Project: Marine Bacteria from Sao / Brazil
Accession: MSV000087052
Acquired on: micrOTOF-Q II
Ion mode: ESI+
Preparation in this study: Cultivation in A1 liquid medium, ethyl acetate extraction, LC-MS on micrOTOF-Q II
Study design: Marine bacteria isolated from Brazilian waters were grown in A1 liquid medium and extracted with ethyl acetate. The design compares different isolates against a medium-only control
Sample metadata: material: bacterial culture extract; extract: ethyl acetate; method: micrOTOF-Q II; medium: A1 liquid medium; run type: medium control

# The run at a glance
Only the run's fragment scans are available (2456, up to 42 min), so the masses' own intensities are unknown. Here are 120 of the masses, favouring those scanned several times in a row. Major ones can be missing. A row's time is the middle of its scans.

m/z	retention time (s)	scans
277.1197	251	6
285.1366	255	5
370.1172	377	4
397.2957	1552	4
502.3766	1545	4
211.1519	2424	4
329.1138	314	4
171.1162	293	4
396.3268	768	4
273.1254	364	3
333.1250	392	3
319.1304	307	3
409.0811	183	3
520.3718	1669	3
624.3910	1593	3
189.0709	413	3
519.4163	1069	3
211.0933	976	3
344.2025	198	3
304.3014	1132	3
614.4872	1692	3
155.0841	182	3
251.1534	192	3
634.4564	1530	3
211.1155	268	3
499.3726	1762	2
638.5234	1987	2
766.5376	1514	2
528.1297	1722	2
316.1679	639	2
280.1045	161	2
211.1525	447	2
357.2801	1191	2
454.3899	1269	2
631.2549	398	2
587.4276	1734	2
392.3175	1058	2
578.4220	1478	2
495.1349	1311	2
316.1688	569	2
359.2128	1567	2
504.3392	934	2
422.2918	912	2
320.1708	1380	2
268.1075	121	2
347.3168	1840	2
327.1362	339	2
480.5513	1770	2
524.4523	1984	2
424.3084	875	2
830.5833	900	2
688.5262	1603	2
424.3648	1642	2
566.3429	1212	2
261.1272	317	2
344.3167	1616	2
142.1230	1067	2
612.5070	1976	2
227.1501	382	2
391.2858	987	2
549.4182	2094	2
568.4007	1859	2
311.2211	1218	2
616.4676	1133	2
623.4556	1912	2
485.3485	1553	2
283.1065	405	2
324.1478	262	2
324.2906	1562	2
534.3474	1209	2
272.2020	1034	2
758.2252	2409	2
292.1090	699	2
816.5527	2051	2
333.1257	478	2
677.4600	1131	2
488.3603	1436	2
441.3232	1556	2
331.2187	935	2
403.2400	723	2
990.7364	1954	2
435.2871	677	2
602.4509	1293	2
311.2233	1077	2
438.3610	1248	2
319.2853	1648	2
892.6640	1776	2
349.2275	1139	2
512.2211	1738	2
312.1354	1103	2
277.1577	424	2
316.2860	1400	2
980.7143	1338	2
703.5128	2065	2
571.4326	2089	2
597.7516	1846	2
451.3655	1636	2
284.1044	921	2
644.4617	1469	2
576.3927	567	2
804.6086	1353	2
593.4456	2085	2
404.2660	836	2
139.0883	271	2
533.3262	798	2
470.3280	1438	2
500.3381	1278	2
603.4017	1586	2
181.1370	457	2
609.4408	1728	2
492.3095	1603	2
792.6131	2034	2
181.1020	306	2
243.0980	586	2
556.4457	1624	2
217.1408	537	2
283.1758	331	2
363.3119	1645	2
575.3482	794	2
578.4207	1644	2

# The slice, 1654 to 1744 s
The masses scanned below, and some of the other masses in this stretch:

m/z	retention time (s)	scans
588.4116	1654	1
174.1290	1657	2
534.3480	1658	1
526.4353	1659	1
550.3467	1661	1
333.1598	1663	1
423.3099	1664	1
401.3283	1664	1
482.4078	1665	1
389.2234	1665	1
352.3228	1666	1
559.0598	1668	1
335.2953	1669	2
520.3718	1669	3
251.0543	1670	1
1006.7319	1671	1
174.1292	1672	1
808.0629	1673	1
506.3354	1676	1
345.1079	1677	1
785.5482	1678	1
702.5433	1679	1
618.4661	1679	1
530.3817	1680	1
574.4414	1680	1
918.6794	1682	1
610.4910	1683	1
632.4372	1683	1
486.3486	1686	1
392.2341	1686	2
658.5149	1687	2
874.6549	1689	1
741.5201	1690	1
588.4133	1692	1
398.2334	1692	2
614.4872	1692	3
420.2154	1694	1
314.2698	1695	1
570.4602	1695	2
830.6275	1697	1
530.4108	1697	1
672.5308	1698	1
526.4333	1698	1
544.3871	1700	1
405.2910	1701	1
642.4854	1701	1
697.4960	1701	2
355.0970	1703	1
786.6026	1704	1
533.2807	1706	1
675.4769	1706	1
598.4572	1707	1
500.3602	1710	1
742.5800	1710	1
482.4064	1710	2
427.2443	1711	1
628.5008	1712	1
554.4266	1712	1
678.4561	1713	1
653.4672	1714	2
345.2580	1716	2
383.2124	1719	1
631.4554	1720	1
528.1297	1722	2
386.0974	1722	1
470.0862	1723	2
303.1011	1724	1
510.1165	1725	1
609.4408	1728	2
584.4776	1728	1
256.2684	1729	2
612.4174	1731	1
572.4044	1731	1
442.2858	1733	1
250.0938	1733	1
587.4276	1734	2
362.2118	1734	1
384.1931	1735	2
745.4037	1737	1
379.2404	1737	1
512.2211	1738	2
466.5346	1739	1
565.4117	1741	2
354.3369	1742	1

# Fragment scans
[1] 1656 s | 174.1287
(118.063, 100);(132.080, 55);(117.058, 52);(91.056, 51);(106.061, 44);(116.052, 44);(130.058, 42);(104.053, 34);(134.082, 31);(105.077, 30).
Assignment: Fragments: 132.080 C9H10N+, 118.063 C8H8N+. Ion C12H16N+, likely [M+H]+ of C12H15N; structure open. Much of the strong signal is not assigned to this ion.

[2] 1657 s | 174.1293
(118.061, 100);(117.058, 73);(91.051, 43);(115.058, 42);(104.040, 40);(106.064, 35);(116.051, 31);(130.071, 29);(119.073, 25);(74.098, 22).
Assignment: Ion formula C12H16N+; adduct and structure open. A better scan would help confirm this. Much of the strong signal is not assigned to this ion.

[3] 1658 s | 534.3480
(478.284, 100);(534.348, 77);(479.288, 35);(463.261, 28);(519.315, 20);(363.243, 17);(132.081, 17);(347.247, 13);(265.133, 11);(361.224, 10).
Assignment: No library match. Ranked ion formulas (unconfirmed): C27H52NO7S+ 0.12. By mass alone: 132.081 C9H10N+.

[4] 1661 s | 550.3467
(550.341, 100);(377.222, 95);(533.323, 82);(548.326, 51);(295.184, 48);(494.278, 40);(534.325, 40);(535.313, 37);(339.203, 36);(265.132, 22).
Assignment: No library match. No formula scored well. Mass differences fit C4H8 to 494.278.

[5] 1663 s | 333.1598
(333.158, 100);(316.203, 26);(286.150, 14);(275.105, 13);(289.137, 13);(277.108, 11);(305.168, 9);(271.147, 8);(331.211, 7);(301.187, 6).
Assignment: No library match. No formula scored well.

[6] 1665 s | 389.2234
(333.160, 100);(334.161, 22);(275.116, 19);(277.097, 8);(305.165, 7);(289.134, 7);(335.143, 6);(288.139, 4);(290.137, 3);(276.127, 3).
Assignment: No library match. Ranked ion formulas (unconfirmed): C25H29N2O2+ 0.54. The first would be C25H28N2O2 as [M+H]+. Under C25H29N2O2+: fragment formulas: 333.160 C21H21N2O2+, 305.165 C20H21N2O+, 289.134 C19H17N2O+, 277.097 C17H13N2O2+, 275.116 C18H15N2O+.

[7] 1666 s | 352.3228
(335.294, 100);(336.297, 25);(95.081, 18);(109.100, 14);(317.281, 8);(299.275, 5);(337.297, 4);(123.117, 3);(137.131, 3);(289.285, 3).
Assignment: Ion formula C22H42NO2+; adduct and structure open.

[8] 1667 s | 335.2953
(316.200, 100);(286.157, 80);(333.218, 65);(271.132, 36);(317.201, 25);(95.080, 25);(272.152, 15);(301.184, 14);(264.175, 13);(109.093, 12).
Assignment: Ion formula C22H39O2+; adduct and structure open. This ion alone may not settle the call. Much of the strong signal is not assigned to this ion.

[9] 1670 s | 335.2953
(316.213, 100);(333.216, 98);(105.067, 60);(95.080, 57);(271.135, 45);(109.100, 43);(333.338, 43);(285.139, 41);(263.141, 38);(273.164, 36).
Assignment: Best ion formula, uncertain: C22H39O2+. This ion alone may not settle the call. Much of the strong signal is not assigned to this ion.

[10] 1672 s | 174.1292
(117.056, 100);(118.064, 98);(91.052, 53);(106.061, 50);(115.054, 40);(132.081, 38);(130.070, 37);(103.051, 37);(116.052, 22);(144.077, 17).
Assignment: Ion C12H16N+, likely [M+H]+ of C12H15N; structure open. Much of the strong signal is not assigned to this ion.

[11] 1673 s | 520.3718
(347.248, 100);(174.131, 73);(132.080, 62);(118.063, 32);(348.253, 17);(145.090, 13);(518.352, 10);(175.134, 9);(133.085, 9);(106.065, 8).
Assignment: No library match. Ranked ion formulas (unconfirmed): C27H54NO6S+ 0.22. By mass alone: 106.065 C7H8N+.

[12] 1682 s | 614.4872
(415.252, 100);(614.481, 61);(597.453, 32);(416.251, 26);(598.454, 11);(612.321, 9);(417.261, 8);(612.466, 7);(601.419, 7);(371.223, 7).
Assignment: Best ion formula, uncertain: C31H68NO10+. A better scan would help confirm this.

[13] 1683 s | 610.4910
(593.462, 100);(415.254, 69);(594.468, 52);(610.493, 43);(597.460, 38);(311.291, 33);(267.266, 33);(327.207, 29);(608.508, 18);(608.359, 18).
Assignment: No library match. No formula scored well. Mass differences fit NH3 to 593.462.

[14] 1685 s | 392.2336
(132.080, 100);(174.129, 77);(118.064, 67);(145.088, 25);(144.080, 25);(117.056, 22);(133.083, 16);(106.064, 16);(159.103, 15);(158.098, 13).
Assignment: Best ion formula, uncertain: C24H30N3O2+.

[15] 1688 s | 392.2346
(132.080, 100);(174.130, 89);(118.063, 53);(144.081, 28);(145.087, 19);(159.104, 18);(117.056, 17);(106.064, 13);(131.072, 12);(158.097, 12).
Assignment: Best ion formula, uncertain: C24H30N3O2+.

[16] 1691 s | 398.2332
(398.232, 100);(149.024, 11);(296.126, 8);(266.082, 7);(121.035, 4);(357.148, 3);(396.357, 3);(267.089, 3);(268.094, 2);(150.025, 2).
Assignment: [M+H]+ of C24H31NO4; best candidate, uncertain: Diethylamino hydroxybenzoyl hexyl benzoate, CCCCCCOC(=O)c1ccccc1C(=O)c1ccc(N(CC)CC)cc1O.
Candidates for C24H31NO4 [M+H]+, with the chance of each: Diethylamino hydroxybenzoyl hexyl benzoate, CCCCCCOC(=O)c1ccccc1C(=O)c1ccc(N(CC)CC)cc1O (51%) | none of these (49%)

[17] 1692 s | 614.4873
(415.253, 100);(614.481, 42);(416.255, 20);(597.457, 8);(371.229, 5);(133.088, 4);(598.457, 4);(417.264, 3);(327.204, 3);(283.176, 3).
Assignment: Assigned product ions: 597.457 C31H65O10+, 415.253 C18H39O10+, 371.229 C16H35O9+. Ion C31H68NO10+, likely [M+NH4]+ of C31H64O10; structure open.
Candidates for C31H64O10 [M+NH4]+, with the chance of each: CCCCCCCCCCCCCOCCOCCOCCOCCOCCOCCOCCOCCOCCO (5%) | CCCCCCCC(CCCCC)OCCOCCOCCOCCOCCOCCOCCOCCOCCO (5%) | CCCCCCCCCCCC(C)OCCOCCOCCOCCOCCOCCOCCOCCOCCO (in silico) (3%) | none of these (87%)

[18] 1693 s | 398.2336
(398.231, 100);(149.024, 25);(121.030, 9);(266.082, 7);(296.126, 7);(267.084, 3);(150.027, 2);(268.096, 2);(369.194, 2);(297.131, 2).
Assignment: [M+H]+ of C24H31NO4; best candidate, uncertain: Diethylamino hydroxybenzoyl hexyl benzoate, CCCCCCOC(=O)c1ccccc1C(=O)c1ccc(N(CC)CC)cc1O. Likely class: Benzene and substituted derivatives.
Candidates for C24H31NO4 [M+H]+, with the chance of each: Diethylamino hydroxybenzoyl hexyl benzoate, CCCCCCOC(=O)c1ccccc1C(=O)c1ccc(N(CC)CC)cc1O (53%) | none of these (47%)

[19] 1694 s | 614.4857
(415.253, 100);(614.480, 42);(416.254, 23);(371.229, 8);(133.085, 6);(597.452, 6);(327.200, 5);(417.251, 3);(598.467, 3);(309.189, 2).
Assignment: Ion C31H68NO10+, likely [M+NH4]+ of C31H64O10; structure open.
Candidates for C31H64O10 [M+NH4]+, with the chance of each: CCCCCCCCCCCCCOCCOCCOCCOCCOCCOCCOCCOCCOCCO (5%) | CCCCCCCC(CCCCC)OCCOCCOCCOCCOCCOCCOCCOCCOCCO (5%) | CCCCCCCCCCCC(C)OCCOCCOCCOCCOCCOCCOCCOCCOCCO (in silico) (3%) | none of these (87%)

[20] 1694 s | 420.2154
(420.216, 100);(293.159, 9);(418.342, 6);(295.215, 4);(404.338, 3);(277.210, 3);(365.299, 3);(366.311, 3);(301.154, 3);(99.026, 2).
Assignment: Elutes with scan 16, and the two masses fit one molecule, C24H31NO4, as [M+H]+ there and [M+Na]+ here. That would make the ion C24H31NNaO4+.

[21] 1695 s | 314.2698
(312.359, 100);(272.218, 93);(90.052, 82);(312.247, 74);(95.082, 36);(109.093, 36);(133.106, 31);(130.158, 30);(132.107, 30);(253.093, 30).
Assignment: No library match. No formula scored well. Mass differences fit C3H6 to 272.218. By mass alone: 130.158 C8H20N+.

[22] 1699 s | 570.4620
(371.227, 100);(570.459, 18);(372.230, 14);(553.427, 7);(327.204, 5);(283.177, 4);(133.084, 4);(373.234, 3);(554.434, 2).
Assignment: Best ion formula, uncertain: C29H64NO9+.
Candidates for C29H60O9 [M+NH4]+, with the chance of each: CCCCCCCCCCCC(C)OCCOCCOCCOCCOCCOCCOCCOCCO (26%) | CCCCCCCCCCC(CC)OCCOCCOCCOCCOCCOCCOCCOCCO (in silico) (3%) | none of these (71%)

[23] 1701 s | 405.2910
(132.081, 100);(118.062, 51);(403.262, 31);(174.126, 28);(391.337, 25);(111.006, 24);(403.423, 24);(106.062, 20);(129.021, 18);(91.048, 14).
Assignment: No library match. No formula scored well. By mass alone: 132.081 C9H10N+.

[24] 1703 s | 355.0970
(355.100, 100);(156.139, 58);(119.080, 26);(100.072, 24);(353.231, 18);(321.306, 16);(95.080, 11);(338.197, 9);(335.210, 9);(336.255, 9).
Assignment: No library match. No formula scored well. By mass alone: 119.080 C4H11N2O2+.

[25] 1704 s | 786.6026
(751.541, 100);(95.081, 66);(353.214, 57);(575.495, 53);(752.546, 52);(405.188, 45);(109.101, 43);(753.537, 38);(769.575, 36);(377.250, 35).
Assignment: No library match. No formula scored well. By mass alone: 109.101 C8H13+.

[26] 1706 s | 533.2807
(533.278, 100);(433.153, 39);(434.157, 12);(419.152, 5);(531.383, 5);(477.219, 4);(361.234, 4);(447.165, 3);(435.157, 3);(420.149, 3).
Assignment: C35H36N2O3, [M+H]+: 2-Anilino-3-methyl-6-(dibutylamino)fluoran or an isomer (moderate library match). CCCCN(CCCC)c1ccc2c(c1)Oc1cc(C)c(Nc3ccccc3)cc1C21OC(=O)c2ccccc21

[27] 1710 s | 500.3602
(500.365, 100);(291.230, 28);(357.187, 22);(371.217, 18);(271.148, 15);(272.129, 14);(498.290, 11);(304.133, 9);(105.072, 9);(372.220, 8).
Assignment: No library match. No formula scored well.

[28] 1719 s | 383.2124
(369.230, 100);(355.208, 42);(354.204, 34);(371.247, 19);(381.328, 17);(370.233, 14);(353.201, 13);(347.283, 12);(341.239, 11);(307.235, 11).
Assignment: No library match. No formula scored well.

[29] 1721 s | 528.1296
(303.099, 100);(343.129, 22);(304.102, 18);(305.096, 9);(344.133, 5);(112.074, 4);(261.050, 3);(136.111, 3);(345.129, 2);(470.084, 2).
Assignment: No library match. Ranked ion formulas (unconfirmed): C22H27NO12P+ 0.63; C23H27ClNO11+ 0.17. The first would be C22H26NO12P as [M+H]+.

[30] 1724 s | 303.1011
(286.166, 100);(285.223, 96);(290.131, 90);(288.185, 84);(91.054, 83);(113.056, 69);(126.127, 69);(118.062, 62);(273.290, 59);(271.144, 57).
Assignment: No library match. No formula scored well. By mass alone: 126.127 C8H16N+, 91.054 C7H7+. Commonly read as 91.054 (benzyl or tropylium), though other structures fit.

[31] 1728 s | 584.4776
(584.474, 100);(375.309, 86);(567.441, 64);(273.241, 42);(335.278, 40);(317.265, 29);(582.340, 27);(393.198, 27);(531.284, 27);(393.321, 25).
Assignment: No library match. No formula scored well. Mass differences fit NH3 to 567.441.

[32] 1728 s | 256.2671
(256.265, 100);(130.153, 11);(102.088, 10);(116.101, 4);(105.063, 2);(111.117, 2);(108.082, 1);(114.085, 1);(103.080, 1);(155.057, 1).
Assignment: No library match. No formula scored well.

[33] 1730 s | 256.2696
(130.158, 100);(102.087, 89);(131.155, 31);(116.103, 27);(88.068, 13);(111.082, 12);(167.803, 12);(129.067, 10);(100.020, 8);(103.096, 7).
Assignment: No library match. No formula scored well.

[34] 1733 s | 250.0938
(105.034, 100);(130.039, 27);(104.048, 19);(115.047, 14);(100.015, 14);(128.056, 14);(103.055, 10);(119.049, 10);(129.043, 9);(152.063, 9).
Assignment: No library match. No formula scored well. By mass alone: 103.055 C8H7+.

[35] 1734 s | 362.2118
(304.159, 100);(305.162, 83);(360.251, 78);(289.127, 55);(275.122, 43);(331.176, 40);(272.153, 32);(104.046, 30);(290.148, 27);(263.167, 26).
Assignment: Best ion formula, uncertain: C24H28NO2+. This ion alone may not settle the call.

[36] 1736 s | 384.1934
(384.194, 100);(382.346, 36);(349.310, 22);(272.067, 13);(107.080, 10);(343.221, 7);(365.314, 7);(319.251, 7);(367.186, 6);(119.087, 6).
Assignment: Best ion formula, uncertain: C24H27NNaO2+. This ion alone may not settle the call.

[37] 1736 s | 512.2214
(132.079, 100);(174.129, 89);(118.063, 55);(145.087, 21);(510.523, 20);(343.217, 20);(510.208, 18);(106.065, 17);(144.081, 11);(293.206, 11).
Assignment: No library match. No formula scored well. By mass alone: 144.081 C10H10N+, 106.065 C7H8N+.

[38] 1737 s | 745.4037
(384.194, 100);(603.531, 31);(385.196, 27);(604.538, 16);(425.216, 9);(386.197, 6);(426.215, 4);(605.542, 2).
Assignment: Ion C48H54N2NaO4+, likely [2M+Na]+ of C24H30N2O2; structure open. This ion alone may not settle the call.

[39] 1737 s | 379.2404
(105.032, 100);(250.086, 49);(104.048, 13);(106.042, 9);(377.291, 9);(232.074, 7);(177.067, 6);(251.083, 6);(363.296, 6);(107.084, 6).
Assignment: Comes out with scan 38, and together they fit one molecule, C24H30N2O2, as [2M+Na]+ there and [M+NH4]+ here. Going by this scan only: Best ion formula, uncertain: C24H31N2O2+. Likely class: Benzene and substituted derivatives.

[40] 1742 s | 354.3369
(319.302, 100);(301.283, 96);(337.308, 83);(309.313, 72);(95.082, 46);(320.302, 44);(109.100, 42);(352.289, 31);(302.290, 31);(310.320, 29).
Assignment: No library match. No formula scored well. Mass differences fit NH3 to 337.308, CH3NO to 309.313.

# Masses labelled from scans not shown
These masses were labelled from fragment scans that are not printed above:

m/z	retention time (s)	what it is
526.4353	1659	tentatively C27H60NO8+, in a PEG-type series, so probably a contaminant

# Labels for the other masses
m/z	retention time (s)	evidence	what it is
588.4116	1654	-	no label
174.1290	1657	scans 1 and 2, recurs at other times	probably C12H15N [M+H]+ (the spectrum may be mixed) (perhaps background, or a peak's tail)
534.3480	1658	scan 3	no label
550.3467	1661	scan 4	no label
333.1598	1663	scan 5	no label
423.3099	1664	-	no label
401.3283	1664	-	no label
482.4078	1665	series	likely an ethoxylated polymer, in a series with steps of C2H4O
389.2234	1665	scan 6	no label
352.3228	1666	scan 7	C22H42NO2+
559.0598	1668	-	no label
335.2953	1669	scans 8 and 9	probably C22H39O2+ (the spectrum may be mixed)
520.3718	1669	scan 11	no label
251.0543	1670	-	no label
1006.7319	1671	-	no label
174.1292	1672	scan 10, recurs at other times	probably C12H15N [M+H]+ (the spectrum may be mixed) (perhaps background, or a peak's tail)
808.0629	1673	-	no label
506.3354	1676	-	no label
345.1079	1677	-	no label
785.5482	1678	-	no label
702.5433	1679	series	likely an ethoxylated polymer, in a series with steps of C2H4O
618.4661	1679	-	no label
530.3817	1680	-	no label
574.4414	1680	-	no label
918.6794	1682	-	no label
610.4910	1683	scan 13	no label
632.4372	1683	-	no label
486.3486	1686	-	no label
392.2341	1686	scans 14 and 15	tentatively C24H30N3O2+
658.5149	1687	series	likely an ethoxylated polymer, in a series with steps of C2H4O
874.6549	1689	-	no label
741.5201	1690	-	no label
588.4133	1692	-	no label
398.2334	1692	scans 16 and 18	tentatively Diethylamino hydroxybenzoyl hexyl benzoate, C24H31NO4 [M+H]+
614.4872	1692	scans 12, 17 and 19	probably C31H64O10 [M+NH4]+, in a PEG-type series, so probably a contaminant
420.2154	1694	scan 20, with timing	probably [M+Na]+ of the molecule that gives 398.2334 (tentatively Diethylamino hydroxybenzoyl hexyl benzoate)
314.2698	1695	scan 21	no label
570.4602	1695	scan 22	tentatively C29H64NO9+, in a PEG-type series, so probably a contaminant
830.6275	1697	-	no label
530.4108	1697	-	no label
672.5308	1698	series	likely an ethoxylated polymer, in a series with steps of C2H4O
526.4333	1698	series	likely an ethoxylated polymer, in a series with steps of C2H4O
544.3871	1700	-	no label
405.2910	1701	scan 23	no label
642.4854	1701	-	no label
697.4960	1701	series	likely an ethoxylated polymer, in a series with steps of C2H4O
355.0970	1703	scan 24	no label
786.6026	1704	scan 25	no label
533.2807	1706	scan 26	tentatively 2-Anilino-3-methyl-6-(dibutylamino)fluoran or an isomer, C35H36N2O3 [M+H]+, usually a lab contaminant
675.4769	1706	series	likely an ethoxylated polymer, in a series with steps of C2H4O
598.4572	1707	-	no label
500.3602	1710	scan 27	no label
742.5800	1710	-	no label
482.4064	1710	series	likely an ethoxylated polymer, in a series with steps of C2H4O
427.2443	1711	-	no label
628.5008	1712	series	likely an ethoxylated polymer, in a series with steps of C2H4O
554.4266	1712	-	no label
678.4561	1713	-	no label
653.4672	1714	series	likely an ethoxylated polymer, in a series with steps of C2H4O
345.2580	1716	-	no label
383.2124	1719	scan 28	no label
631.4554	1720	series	likely an ethoxylated polymer, in a series with steps of C2H4O
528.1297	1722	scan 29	no label
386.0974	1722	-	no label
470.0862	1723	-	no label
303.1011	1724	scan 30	no label
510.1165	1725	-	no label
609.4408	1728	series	likely an ethoxylated polymer, in a series with steps of C2H4O
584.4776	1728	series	likely an ethoxylated polymer, in a series with steps of C2H4O
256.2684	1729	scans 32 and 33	no label
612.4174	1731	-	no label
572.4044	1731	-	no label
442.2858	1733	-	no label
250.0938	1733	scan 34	no label
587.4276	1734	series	likely an ethoxylated polymer, in a series with steps of C2H4O
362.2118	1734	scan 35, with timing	tentatively C24H28NO2+, though it may just be [M+H]+ of the molecule that gives 745.4037 (C24H30N2O2)
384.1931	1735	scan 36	tentatively C24H27NNaO2+
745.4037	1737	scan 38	probably C24H30N2O2 [2M+Na]+
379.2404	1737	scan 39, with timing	tentatively C24H31N2O2+, though it may just be [M+NH4]+ of the molecule that gives 745.4037 (C24H30N2O2)
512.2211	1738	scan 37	no label
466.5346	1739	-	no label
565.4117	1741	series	likely an ethoxylated polymer, in a series with steps of C2H4O
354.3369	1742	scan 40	no label

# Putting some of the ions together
- At 1692 s, 2 masses probably come from one molecule, tentatively Diethylamino hydroxybenzoyl hexyl benzoate (C24H31NO4): 398.2334 [M+H]+ and 420.2154 [M+Na]+.